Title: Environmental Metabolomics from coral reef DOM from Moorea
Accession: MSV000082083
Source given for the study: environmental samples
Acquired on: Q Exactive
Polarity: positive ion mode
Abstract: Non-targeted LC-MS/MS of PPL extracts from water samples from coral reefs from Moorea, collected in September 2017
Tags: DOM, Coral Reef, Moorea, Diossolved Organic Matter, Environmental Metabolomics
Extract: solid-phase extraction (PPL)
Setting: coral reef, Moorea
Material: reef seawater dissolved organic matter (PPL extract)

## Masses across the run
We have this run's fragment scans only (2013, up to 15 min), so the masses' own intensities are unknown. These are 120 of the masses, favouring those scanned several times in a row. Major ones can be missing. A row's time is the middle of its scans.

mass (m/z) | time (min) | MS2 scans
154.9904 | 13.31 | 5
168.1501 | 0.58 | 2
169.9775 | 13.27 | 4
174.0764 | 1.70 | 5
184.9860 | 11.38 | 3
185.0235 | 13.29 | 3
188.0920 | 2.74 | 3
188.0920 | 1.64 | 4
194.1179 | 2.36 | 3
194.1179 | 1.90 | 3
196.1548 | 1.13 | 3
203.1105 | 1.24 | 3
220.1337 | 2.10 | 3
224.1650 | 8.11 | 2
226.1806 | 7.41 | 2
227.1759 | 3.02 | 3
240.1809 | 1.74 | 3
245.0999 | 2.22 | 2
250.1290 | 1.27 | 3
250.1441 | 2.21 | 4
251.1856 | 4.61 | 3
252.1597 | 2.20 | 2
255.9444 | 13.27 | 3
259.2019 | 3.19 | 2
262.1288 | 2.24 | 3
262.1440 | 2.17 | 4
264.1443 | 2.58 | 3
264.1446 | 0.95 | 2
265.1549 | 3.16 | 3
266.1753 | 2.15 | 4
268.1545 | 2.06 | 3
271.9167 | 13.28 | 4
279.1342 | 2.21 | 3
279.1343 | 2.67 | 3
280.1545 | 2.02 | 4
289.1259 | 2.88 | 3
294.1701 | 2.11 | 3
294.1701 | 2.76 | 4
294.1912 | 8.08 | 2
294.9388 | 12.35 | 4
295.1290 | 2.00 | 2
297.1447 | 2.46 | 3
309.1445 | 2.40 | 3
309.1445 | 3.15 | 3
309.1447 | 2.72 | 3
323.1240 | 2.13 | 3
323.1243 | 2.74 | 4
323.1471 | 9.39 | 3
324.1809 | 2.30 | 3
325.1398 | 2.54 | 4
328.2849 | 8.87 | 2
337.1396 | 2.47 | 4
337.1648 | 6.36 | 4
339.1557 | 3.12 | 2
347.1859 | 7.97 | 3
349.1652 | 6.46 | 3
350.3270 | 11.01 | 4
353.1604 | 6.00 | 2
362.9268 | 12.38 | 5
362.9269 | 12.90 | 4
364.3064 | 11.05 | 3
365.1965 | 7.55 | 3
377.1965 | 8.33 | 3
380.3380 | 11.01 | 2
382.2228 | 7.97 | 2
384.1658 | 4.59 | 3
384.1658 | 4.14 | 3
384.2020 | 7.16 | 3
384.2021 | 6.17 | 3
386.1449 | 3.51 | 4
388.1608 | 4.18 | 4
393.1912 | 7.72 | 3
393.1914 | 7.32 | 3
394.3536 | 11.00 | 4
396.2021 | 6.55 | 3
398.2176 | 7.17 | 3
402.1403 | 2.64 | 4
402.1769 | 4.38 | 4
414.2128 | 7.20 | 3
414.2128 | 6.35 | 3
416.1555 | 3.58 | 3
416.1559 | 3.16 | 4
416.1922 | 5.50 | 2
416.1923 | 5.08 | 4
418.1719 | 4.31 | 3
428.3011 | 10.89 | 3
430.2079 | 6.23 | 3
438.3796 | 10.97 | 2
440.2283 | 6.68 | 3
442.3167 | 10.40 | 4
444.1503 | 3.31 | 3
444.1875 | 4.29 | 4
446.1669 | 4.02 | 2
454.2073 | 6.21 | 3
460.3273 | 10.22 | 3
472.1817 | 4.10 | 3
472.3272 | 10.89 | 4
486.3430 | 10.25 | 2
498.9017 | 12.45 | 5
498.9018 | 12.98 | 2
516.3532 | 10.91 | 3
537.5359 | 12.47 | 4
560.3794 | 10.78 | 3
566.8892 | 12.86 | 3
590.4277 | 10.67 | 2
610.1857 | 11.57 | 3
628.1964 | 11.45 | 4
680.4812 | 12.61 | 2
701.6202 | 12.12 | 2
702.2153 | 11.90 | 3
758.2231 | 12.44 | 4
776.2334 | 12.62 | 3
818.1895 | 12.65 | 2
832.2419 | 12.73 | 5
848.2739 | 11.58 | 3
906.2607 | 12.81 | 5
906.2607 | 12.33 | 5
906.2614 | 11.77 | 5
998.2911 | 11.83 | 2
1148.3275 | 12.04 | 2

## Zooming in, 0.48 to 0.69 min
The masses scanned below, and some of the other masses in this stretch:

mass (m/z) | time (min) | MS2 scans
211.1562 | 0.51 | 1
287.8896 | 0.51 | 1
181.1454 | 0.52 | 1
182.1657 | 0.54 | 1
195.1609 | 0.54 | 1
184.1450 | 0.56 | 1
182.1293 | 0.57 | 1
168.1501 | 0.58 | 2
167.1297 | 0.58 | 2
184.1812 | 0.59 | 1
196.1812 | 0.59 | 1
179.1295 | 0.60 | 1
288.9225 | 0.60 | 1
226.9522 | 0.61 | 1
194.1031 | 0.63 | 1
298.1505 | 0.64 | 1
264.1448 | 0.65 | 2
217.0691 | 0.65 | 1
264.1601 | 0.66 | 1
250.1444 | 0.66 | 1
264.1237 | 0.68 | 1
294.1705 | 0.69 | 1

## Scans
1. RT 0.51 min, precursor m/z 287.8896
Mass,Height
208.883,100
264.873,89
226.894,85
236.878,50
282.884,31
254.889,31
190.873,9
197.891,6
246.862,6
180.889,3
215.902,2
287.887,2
Reads as inorganic or metal-containing ion.

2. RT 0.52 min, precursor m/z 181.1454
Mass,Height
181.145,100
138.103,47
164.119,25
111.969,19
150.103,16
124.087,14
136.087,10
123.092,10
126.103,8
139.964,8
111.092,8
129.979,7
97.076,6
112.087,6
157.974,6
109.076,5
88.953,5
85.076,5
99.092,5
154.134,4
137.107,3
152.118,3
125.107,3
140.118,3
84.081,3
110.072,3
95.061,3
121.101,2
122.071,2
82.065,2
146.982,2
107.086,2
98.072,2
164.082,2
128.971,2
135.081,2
C9H17N4+; most likely C9H16N4 as [M+H]+. No structure assigned.
Assigned peaks: 181.145 precursor; 164.119 C9H14N3+ (loss of NH3); 154.134 C8H16N3+ (loss of HCN); 152.118 C8H14N3+ (loss of CH3N); 150.103 C8H12N3+ (loss of CH5N); 140.118 C7H14N3+ (loss of C2H3N); 138.103 C7H12N3+ (loss of C2H5N); 137.107 C8H13N2+ (loss of CH4N2); 136.087 C7H10N3+ (loss of C2H7N); 126.103 C6H12N3+ (loss of C3H5N); 125.107 C7H13N2+ (loss of C2H4N2); 124.087 C6H10N3+ (loss of C3H7N); 123.092 C7H11N2+ (loss of C2H6N2); 122.071 C6H8N3+ (loss of C3H9N); 112.087 C5H10N3+ (loss of C4H7N); 111.092 C6H11N2+ (loss of C3H6N2); 110.072 C5H8N3+ (loss of C4H9N); 109.076 C6H9N2+ (loss of C3H8N2); 99.092 C5H11N2+ (loss of C4H6N2); 98.072 C4H8N3+ (loss of C5H9N); 97.076 C5H9N2+ (loss of C4H8N2); 95.061 C5H7N2+ (loss of C4H10N2); 85.076 C4H9N2+ (loss of C5H8N2); 84.081 C5H10N+ (loss of C4H7N3); 82.065 C5H8N+ (loss of C4H9N3)

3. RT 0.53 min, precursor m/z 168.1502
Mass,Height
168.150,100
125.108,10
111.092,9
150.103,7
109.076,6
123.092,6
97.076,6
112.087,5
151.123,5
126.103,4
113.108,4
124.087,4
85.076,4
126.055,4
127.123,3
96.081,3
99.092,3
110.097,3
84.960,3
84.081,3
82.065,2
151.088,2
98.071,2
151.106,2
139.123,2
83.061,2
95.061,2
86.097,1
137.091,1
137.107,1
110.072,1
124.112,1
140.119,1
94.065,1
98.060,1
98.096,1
Composition C9H18N3+; not identified further.
Assigned peaks: 168.150 precursor; 151.123 C9H15N2+ (loss of NH3); 140.119 C7H14N3+ (loss of C2H4); 139.123 C8H15N2+ (loss of CH3N); 137.107 C8H13N2+ (loss of CH5N); 127.123 C7H15N2+ (loss of C2H3N); 126.103 C6H12N3+ (loss of C3H6); 125.108 C7H13N2+ (loss of C2H5N); 124.112 C8H14N+ (loss of CH4N2); 124.087 C6H10N3+ (loss of C3H8); 123.092 C7H11N2+ (loss of C2H7N); 113.108 C6H13N2+ (loss of C3H5N); 112.087 C5H10N3+ (loss of C4H8); 111.092 C6H11N2+ (loss of C3H7N); 110.097 C7H12N+ (loss of C2H6N2); 110.072 C5H8N3+ (loss of C4H10); 109.076 C6H9N2+ (loss of C3H9N); 99.092 C5H11N2+ (loss of C4H7N); 98.096 C6H12N+ (loss of C3H6N2); 98.071 C4H8N3+ (loss of C5H10); 97.076 C5H9N2+ (loss of C4H9N); 96.081 C6H10N+ (loss of C3H8N2); 95.061 C5H7N2+ (loss of C4H11N); 94.065 C6H8N+ (loss of C3H10N2); 86.097 C5H12N+ (loss of C4H6N2); 85.076 C4H9N2+ (loss of C5H9N); 84.081 C5H10N+ (loss of C4H8N2); 83.061 C4H7N2+ (loss of C5H11N); 82.065 C5H8N+ (loss of C4H10N2)

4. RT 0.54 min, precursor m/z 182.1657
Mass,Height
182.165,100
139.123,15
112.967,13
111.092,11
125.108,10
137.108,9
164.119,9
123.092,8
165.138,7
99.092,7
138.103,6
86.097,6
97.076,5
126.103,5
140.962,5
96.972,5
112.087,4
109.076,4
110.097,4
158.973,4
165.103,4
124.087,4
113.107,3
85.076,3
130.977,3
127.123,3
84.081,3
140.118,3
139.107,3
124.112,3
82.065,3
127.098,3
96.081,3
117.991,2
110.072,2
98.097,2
Tentative composition C10H20N3+.
Assigned peaks: 182.165 precursor; 165.138 C10H17N2+ (loss of NH3); 140.118 C7H14N3+ (loss of C3H6); 139.123 C8H15N2+ (loss of C2H5N); 138.103 C7H12N3+ (loss of C3H8); 137.108 C8H13N2+ (loss of C2H7N); 127.123 C7H15N2+ (loss of C3H5N); 126.103 C6H12N3+ (loss of C4H8); 125.108 C7H13N2+ (loss of C3H7N); 124.112 C8H14N+ (loss of C2H6N2); 124.087 C6H10N3+ (loss of C4H10); 123.092 C7H11N2+ (loss of C3H9N); 113.107 C6H13N2+ (loss of C4H7N); 112.087 C5H10N3+ (loss of C5H10); 111.092 C6H11N2+ (loss of C4H9N); 110.097 C7H12N+ (loss of C3H8N2); 110.072 C5H8N3+ (loss of C5H12); 109.076 C6H9N2+ (loss of C4H11N); 99.092 C5H11N2+ (loss of C5H9N); 98.097 C6H12N+ (loss of C4H8N2); 97.076 C5H9N2+ (loss of C5H11N); 96.081 C6H10N+ (loss of C4H10N2); 86.097 C5H12N+ (loss of C5H8N2); 85.076 C4H9N2+ (loss of C6H11N); 84.081 C5H10N+ (loss of C5H10N2); 82.065 C5H8N+

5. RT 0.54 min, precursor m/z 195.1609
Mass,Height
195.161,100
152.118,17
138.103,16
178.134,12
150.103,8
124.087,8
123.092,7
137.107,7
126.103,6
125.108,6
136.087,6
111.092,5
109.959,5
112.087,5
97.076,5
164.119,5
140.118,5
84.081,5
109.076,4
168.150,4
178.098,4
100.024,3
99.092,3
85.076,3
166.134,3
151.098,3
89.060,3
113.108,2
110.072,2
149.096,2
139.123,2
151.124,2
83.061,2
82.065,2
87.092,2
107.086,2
Tentative composition C10H19N4+.
Assigned peaks: 195.161 precursor; 178.134 C10H16N3+ (loss of NH3); 168.150 C9H18N3+ (loss of HCN); 166.134 C9H16N3+ (loss of CH3N); 164.119 C9H14N3+ (loss of CH5N); 152.118 C8H14N3+ (loss of C2H5N); 151.124 C9H15N2+ (loss of CH4N2); 151.098 C7H11N4+ (loss of C3H8); 150.103 C8H12N3+ (loss of C2H7N); 140.118 C7H14N3+ (loss of C3H5N); 139.123 C8H15N2+ (loss of C2H4N2); 138.103 C7H12N3+ (loss of C3H7N); 137.107 C8H13N2+ (loss of C2H6N2); 136.087 C7H10N3+ (loss of C3H9N); 126.103 C6H12N3+ (loss of C4H7N); 125.108 C7H13N2+ (loss of C3H6N2); 124.087 C6H10N3+ (loss of C4H9N); 123.092 C7H11N2+ (loss of C3H8N2); 113.108 C6H13N2+ (loss of C4H6N2); 112.087 C5H10N3+ (loss of C5H9N); 111.092 C6H11N2+ (loss of C4H8N2); 110.072 C5H8N3+ (loss of C5H11N); 109.076 C6H9N2+ (loss of C4H10N2); 107.086 C8H11+ (loss of C2H8N4); 99.092 C5H11N2+ (loss of C5H8N2); 97.076 C5H9N2+ (loss of C5H10N2); 87.092 C4H11N2+; 85.076 C4H9N2+; 84.081 C5H10N+; 83.061 C4H7N2+; 82.065 C5H8N+

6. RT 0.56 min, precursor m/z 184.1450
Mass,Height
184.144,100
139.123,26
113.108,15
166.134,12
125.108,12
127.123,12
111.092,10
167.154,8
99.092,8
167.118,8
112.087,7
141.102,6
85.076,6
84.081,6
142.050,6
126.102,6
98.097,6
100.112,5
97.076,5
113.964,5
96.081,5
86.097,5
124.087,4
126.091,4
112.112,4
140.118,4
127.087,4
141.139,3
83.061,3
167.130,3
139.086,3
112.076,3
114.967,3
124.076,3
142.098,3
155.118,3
C9H18N3O+; most likely C9H17N3O as [M+H]+. No structure assigned.
Assigned peaks: 184.144 precursor; 167.118 C9H15N2O+ (loss of NH3); 166.134 C9H16N3+ (loss of H2O); 155.118 C8H15N2O+ (loss of CH3N); 142.098 C6H12N3O+ (loss of C3H6); 141.139 C8H17N2+ (loss of HNCO); 141.102 C7H13N2O+ (loss of C2H5N); 140.118 C7H14N3+ (loss of C2H4O); 139.123 C8H15N2+ (loss of CH3NO); 139.086 C7H11N2O+ (loss of C2H7N); 127.123 C7H15N2+ (loss of C2H3NO); 127.087 C6H11N2O+ (loss of C3H7N); 126.102 C6H12N3+ (loss of C3H6O); 126.091 C7H12NO+ (loss of C2H6N2); 125.108 C7H13N2+ (loss of C2H5NO); 124.087 C6H10N3+ (loss of C3H8O); 124.076 C7H10NO+ (loss of C2H8N2); 113.108 C6H13N2+ (loss of C3H5NO); 112.112 C7H14N+ (loss of C2H4N2O); 112.087 C5H10N3+ (loss of C4H8O); 112.076 C6H10NO+ (loss of C3H8N2); 111.092 C6H11N2+ (loss of C3H7NO); 100.112 C6H14N+ (loss of C3H4N2O); 99.092 C5H11N2+ (loss of C4H7NO); 98.097 C6H12N+ (loss of C3H6N2O); 97.076 C5H9N2+ (loss of C4H9NO); 96.081 C6H10N+ (loss of C3H8N2O); 86.097 C5H12N+ (loss of C4H6N2O); 85.076 C4H9N2+ (loss of C5H9NO); 84.081 C5H10N+; 83.061 C4H7N2+

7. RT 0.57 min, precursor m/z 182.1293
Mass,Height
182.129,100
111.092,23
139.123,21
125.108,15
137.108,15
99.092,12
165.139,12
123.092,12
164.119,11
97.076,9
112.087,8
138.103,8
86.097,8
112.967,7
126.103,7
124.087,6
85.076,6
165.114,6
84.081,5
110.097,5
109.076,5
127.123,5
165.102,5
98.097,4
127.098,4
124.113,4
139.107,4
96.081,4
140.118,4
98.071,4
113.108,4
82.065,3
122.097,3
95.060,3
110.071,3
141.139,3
Tentative composition C9H16N3O+.
Assigned peaks: 182.129 precursor; 165.102 C9H13N2O+ (loss of NH3); 164.119 C9H14N3+ (loss of H2O); 140.118 C7H14N3+ (loss of C2H2O); 139.123 C8H15N2+ (loss of HNCO); 138.103 C7H12N3+ (loss of C2H4O); 137.108 C8H13N2+ (loss of CH3NO); 127.123 C7H15N2+ (loss of C2HNO); 126.103 C6H12N3+ (loss of C3H4O); 125.108 C7H13N2+ (loss of C2H3NO); 124.113 C8H14N+ (loss of CH2N2O); 124.087 C6H10N3+ (loss of C3H6O); 123.092 C7H11N2+ (loss of C2H5NO); 122.097 C8H12N+ (loss of CH4N2O); 113.108 C6H13N2+ (loss of C3H3NO); 112.087 C5H10N3+ (loss of C4H6O); 111.092 C6H11N2+ (loss of C3H5NO); 110.097 C7H12N+ (loss of C2H4N2O); 110.071 C5H8N3+ (loss of C4H8O); 109.076 C6H9N2+ (loss of C3H7NO); 99.092 C5H11N2+ (loss of C4H5NO); 98.097 C6H12N+ (loss of C3H4N2O); 98.071 C4H8N3+ (loss of C5H8O); 97.076 C5H9N2+ (loss of C4H7NO); 96.081 C6H10N+ (loss of C3H6N2O); 95.060 C5H7N2+ (loss of C4H9NO); 86.097 C5H12N+ (loss of C4H4N2O); 85.076 C4H9N2+ (loss of C5H7NO); 84.081 C5H10N+ (loss of C4H6N2O); 82.065 C5H8N+

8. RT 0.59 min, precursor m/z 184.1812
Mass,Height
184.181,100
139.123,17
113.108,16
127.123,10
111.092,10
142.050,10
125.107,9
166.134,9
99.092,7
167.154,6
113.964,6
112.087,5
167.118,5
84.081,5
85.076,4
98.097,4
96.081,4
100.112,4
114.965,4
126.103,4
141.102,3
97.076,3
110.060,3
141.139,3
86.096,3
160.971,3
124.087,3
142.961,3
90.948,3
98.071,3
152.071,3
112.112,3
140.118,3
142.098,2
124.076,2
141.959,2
C10H22N3+; most likely C10H21N3 as [M+H]+. No structure assigned.
Assigned peaks: 184.181 precursor; 167.154 C10H19N2+ (loss of NH3); 141.139 C8H17N2+ (loss of C2H5N); 140.118 C7H14N3+ (loss of C3H8); 139.123 C8H15N2+ (loss of C2H7N); 127.123 C7H15N2+ (loss of C3H7N); 126.103 C6H12N3+ (loss of C4H10); 125.107 C7H13N2+ (loss of C3H9N); 113.108 C6H13N2+ (loss of C4H9N); 112.112 C7H14N+ (loss of C3H8N2); 112.087 C5H10N3+ (loss of C5H12); 111.092 C6H11N2+ (loss of C4H11N); 100.112 C6H14N+ (loss of C4H8N2); 99.092 C5H11N2+ (loss of C5H11N); 98.097 C6H12N+ (loss of C4H10N2); 98.071 C4H8N3+ (loss of C6H14); 97.076 C5H9N2+ (loss of C5H13N); 96.081 C6H10N+ (loss of C4H12N2); 86.096 C5H12N+ (loss of C5H10N2); 85.076 C4H9N2+ (loss of C6H13N); 84.081 C5H10N+

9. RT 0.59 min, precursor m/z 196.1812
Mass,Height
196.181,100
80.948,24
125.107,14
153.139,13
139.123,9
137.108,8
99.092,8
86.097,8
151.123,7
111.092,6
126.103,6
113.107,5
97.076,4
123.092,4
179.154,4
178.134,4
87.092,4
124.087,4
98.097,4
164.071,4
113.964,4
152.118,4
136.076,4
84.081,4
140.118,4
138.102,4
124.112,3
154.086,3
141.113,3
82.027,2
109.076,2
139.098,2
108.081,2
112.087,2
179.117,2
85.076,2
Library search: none. No formula scored well. Neutral losses: NH3 to 179.154, C2H7N to 151.123, C4H8 to 140.118, C3H9N to 137.108. Fragments with one fitting formula: 153.139 C9H17N2+, 152.118 C8H14N3+, 151.123 C9H15N2+, 140.118 C7H14N3+, 139.123 C8H15N2+, 138.102 C7H12N3+, 137.108 C8H13N2+, 126.103 C6H12N3+, 125.107 C7H13N2+, 124.112 C8H14N+, 124.087 C6H10N3+, 123.092 C7H11N2+, 113.107 C6H13N2+, 112.087 C5H10N3+, 111.092 C6H11N2+, 109.076 C6H9N2+, 108.081 C7H10N+, 99.092 C5H11N2+, 98.097 C6H12N+, 97.076 C5H9N2+, 87.092 C4H11N2+, 86.097 C5H12N+, 85.076 C4H9N2+, 84.081 C5H10N+.

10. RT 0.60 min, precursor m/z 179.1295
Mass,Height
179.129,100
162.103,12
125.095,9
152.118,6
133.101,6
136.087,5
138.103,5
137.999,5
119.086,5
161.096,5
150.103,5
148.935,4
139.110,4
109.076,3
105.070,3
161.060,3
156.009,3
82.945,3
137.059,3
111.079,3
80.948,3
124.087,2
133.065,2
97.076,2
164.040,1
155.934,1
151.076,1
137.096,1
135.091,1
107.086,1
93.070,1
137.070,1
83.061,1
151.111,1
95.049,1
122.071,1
Tentative composition C9H15N4+.
Assigned peaks: 179.129 precursor; 162.103 C9H12N3+ (loss of NH3); 152.118 C8H14N3+ (loss of HCN); 150.103 C8H12N3+ (loss of CH3N); 138.103 C7H12N3+ (loss of C2H3N); 136.087 C7H10N3+ (loss of C2H5N); 135.091 C8H11N2+ (loss of CH4N2); 124.087 C6H10N3+ (loss of C3H5N); 122.071 C6H8N3+ (loss of C3H7N); 109.076 C6H9N2+ (loss of C3H6N2); 97.076 C5H9N2+ (loss of C4H6N2); 93.070 C7H9+ (loss of C2H6N4); 83.061 C4H7N2+ (loss of C5H8N2)

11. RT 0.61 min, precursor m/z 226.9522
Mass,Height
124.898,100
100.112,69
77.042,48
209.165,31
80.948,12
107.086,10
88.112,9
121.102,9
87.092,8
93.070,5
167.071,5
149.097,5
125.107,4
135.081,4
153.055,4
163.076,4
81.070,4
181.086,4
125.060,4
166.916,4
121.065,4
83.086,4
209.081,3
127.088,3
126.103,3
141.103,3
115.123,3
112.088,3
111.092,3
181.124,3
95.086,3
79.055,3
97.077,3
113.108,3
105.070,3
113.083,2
Reads as salt cluster ion. A better scan would help confirm this.

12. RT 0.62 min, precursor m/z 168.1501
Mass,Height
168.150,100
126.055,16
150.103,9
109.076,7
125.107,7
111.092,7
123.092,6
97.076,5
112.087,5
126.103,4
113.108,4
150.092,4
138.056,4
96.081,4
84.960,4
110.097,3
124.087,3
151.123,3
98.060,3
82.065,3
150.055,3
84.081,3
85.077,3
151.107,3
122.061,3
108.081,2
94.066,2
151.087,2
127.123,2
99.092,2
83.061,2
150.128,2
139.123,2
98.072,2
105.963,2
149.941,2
C9H18N3+; most likely C9H17N3 as [M+H]+. No structure assigned.
Assigned peaks: 168.150 precursor; 151.123 C9H15N2+ (loss of NH3); 139.123 C8H15N2+ (loss of CH3N); 127.123 C7H15N2+ (loss of C2H3N); 126.103 C6H12N3+ (loss of C3H6); 125.107 C7H13N2+ (loss of C2H5N); 124.087 C6H10N3+ (loss of C3H8); 123.092 C7H11N2+ (loss of C2H7N); 113.108 C6H13N2+ (loss of C3H5N); 112.087 C5H10N3+ (loss of C4H8); 111.092 C6H11N2+ (loss of C3H7N); 110.097 C7H12N+ (loss of C2H6N2); 109.076 C6H9N2+ (loss of C3H9N); 108.081 C7H10N+ (loss of C2H8N2); 99.092 C5H11N2+ (loss of C4H7N); 98.072 C4H8N3+ (loss of C5H10); 97.076 C5H9N2+ (loss of C4H9N); 96.081 C6H10N+ (loss of C3H8N2); 94.066 C6H8N+ (loss of C3H10N2); 85.077 C4H9N2+ (loss of C5H9N); 84.081 C5H10N+ (loss of C4H8N2); 83.061 C4H7N2+ (loss of C5H11N); 82.065 C5H8N+ (loss of C4H10N2)

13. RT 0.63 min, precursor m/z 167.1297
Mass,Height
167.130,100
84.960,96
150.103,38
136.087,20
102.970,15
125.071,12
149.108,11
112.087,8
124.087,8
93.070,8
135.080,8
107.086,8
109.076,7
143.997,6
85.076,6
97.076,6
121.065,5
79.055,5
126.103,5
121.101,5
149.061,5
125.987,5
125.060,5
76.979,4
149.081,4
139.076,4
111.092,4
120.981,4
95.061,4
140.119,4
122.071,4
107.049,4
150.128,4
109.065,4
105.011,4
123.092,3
Tentative composition C8H15N4+.

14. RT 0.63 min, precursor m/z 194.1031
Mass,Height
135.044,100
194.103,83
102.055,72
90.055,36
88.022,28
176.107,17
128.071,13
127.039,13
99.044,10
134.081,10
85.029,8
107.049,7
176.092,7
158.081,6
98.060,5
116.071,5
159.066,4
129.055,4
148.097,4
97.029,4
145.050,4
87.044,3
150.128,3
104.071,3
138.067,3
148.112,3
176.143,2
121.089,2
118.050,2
Composition C7H16NO5+; not identified further.
Assigned peaks: 194.103 precursor; 176.092 C7H14NO4+ (loss of H2O); 159.066 C7H11O4+ (loss of H2O + NH3); 158.081 C7H12NO3+ (loss of 2 H2O); 134.081 C5H12NO3+ (loss of C2H4O2); 128.071 C6H10NO2+; 127.039 C6H7O3+; 116.071 C5H10NO2+ (loss of C2H6O3); 102.055 C4H8NO2+ (loss of C3H8O3); 99.044 C5H7O2+; 98.060 C5H8NO+; 90.055 C3H8NO2+; 85.029 C4H5O2+

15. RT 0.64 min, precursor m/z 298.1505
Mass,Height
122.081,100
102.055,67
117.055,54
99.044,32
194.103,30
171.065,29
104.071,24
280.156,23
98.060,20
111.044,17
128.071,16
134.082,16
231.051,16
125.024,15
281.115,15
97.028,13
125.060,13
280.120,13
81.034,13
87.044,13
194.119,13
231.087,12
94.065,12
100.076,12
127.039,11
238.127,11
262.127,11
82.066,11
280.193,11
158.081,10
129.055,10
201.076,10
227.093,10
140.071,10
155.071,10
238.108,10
Tentative composition C11H24NO8+. This ion alone may not settle the call.
Assigned peaks: 231.087 C10H15O6+; 227.093 C11H15O5+; 201.076 C9H13O5+; 194.103 C7H16NO5+; 171.065 C8H11O4+; 158.081 C7H12NO3+; 155.071 C8H11O3+; 140.071 C7H10NO2+; 134.082 C5H12NO3+; 129.055 C6H9O3+; 128.071 C6H10NO2+; 127.039 C6H7O3+; 125.060 C7H9O2+; 125.024 C6H5O3+; 122.081 C4H12NO3+; 117.055 C5H9O3+; 111.044 C6H7O2+; 104.071 C4H10NO2+; 102.055 C4H8NO2+; 100.076 C5H10NO+; 99.044 C5H7O2+; 98.060 C5H8NO+; 97.028 C5H5O2+; 94.065 C6H8N+; 87.044 C4H7O2+; 82.066 C5H8N+; 81.034 C5H5O+

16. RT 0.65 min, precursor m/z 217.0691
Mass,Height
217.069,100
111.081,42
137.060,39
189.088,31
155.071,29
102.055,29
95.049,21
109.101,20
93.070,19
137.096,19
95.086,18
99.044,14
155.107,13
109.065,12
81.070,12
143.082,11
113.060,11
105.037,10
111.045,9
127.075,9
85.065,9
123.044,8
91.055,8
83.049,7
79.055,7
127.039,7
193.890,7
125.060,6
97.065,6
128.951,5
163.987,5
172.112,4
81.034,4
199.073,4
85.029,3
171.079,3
Tentative composition C7H14NaO6+. A better scan would help confirm this.
Assigned peaks: 217.069 precursor; 127.039 C6H7O3+; 125.060 C7H9O2+; 123.044 C7H7O2+; 113.060 C6H9O2+; 111.045 C6H7O2+; 109.065 C7H9O+; 99.044 C5H7O2+; 97.065 C6H9O+; 95.049 C6H7O+; 91.055 C7H7+; 85.065 C5H9O+; 85.029 C4H5O2+; 83.049 C5H7O+; 81.070 C6H9+; 81.034 C5H5O+; 79.055 C6H7+

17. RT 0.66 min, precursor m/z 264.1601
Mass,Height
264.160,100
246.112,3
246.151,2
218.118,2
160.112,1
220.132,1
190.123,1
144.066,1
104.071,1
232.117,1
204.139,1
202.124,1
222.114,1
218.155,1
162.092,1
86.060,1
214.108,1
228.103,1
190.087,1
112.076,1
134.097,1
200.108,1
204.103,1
Composition C15H22NO3+; not identified further.
Assigned peaks: 264.160 precursor; 222.114 C12H16NO3+ (loss of C3H6); 218.155 C14H20NO+ (loss of CH2O2); 218.118 C13H16NO2+ (loss of C2H6O); 204.139 C13H18NO+ (loss of C2H4O2); 204.103 C12H14NO2+ (loss of C3H8O); 202.124 C13H16NO+ (loss of C2H6O2); 200.108 C13H14NO+; 190.123 C12H16NO+ (loss of C3H6O2); 190.087 C11H12NO2+ (loss of C4H10O); 162.092 C10H12NO+; 160.112 C11H14N+; 144.066 C6H10NO3+; 134.097 C9H12N+; 112.076 C6H10NO+; 104.071 C4H10NO2+; 86.060 C4H8NO+

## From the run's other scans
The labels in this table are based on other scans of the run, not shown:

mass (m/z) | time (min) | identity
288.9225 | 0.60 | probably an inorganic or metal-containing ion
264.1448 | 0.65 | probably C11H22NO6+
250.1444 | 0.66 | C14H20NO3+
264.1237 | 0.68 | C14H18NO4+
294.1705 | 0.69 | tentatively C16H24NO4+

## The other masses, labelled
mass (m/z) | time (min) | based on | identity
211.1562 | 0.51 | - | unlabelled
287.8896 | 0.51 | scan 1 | probably an inorganic or metal-containing ion
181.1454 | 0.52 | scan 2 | probably C9H16N4 [M+H]+
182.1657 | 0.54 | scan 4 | tentatively C10H20N3+
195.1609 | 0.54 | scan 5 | tentatively C10H19N4+
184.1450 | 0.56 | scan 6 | probably C9H17N3O [M+H]+
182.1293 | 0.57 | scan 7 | tentatively C9H16N3O+
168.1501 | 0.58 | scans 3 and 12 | probably C9H17N3 [M+H]+
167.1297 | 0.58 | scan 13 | tentatively C8H15N4+
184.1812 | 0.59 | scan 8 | probably C10H21N3 [M+H]+
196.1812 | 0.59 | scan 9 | unlabelled
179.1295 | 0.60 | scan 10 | tentatively C9H15N4+
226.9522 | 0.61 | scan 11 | probably a salt cluster ion
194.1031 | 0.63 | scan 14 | C7H16NO5+
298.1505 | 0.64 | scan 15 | tentatively C11H24NO8+
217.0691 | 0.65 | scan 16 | tentatively C7H14NaO6+
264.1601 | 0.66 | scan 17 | C15H22NO3+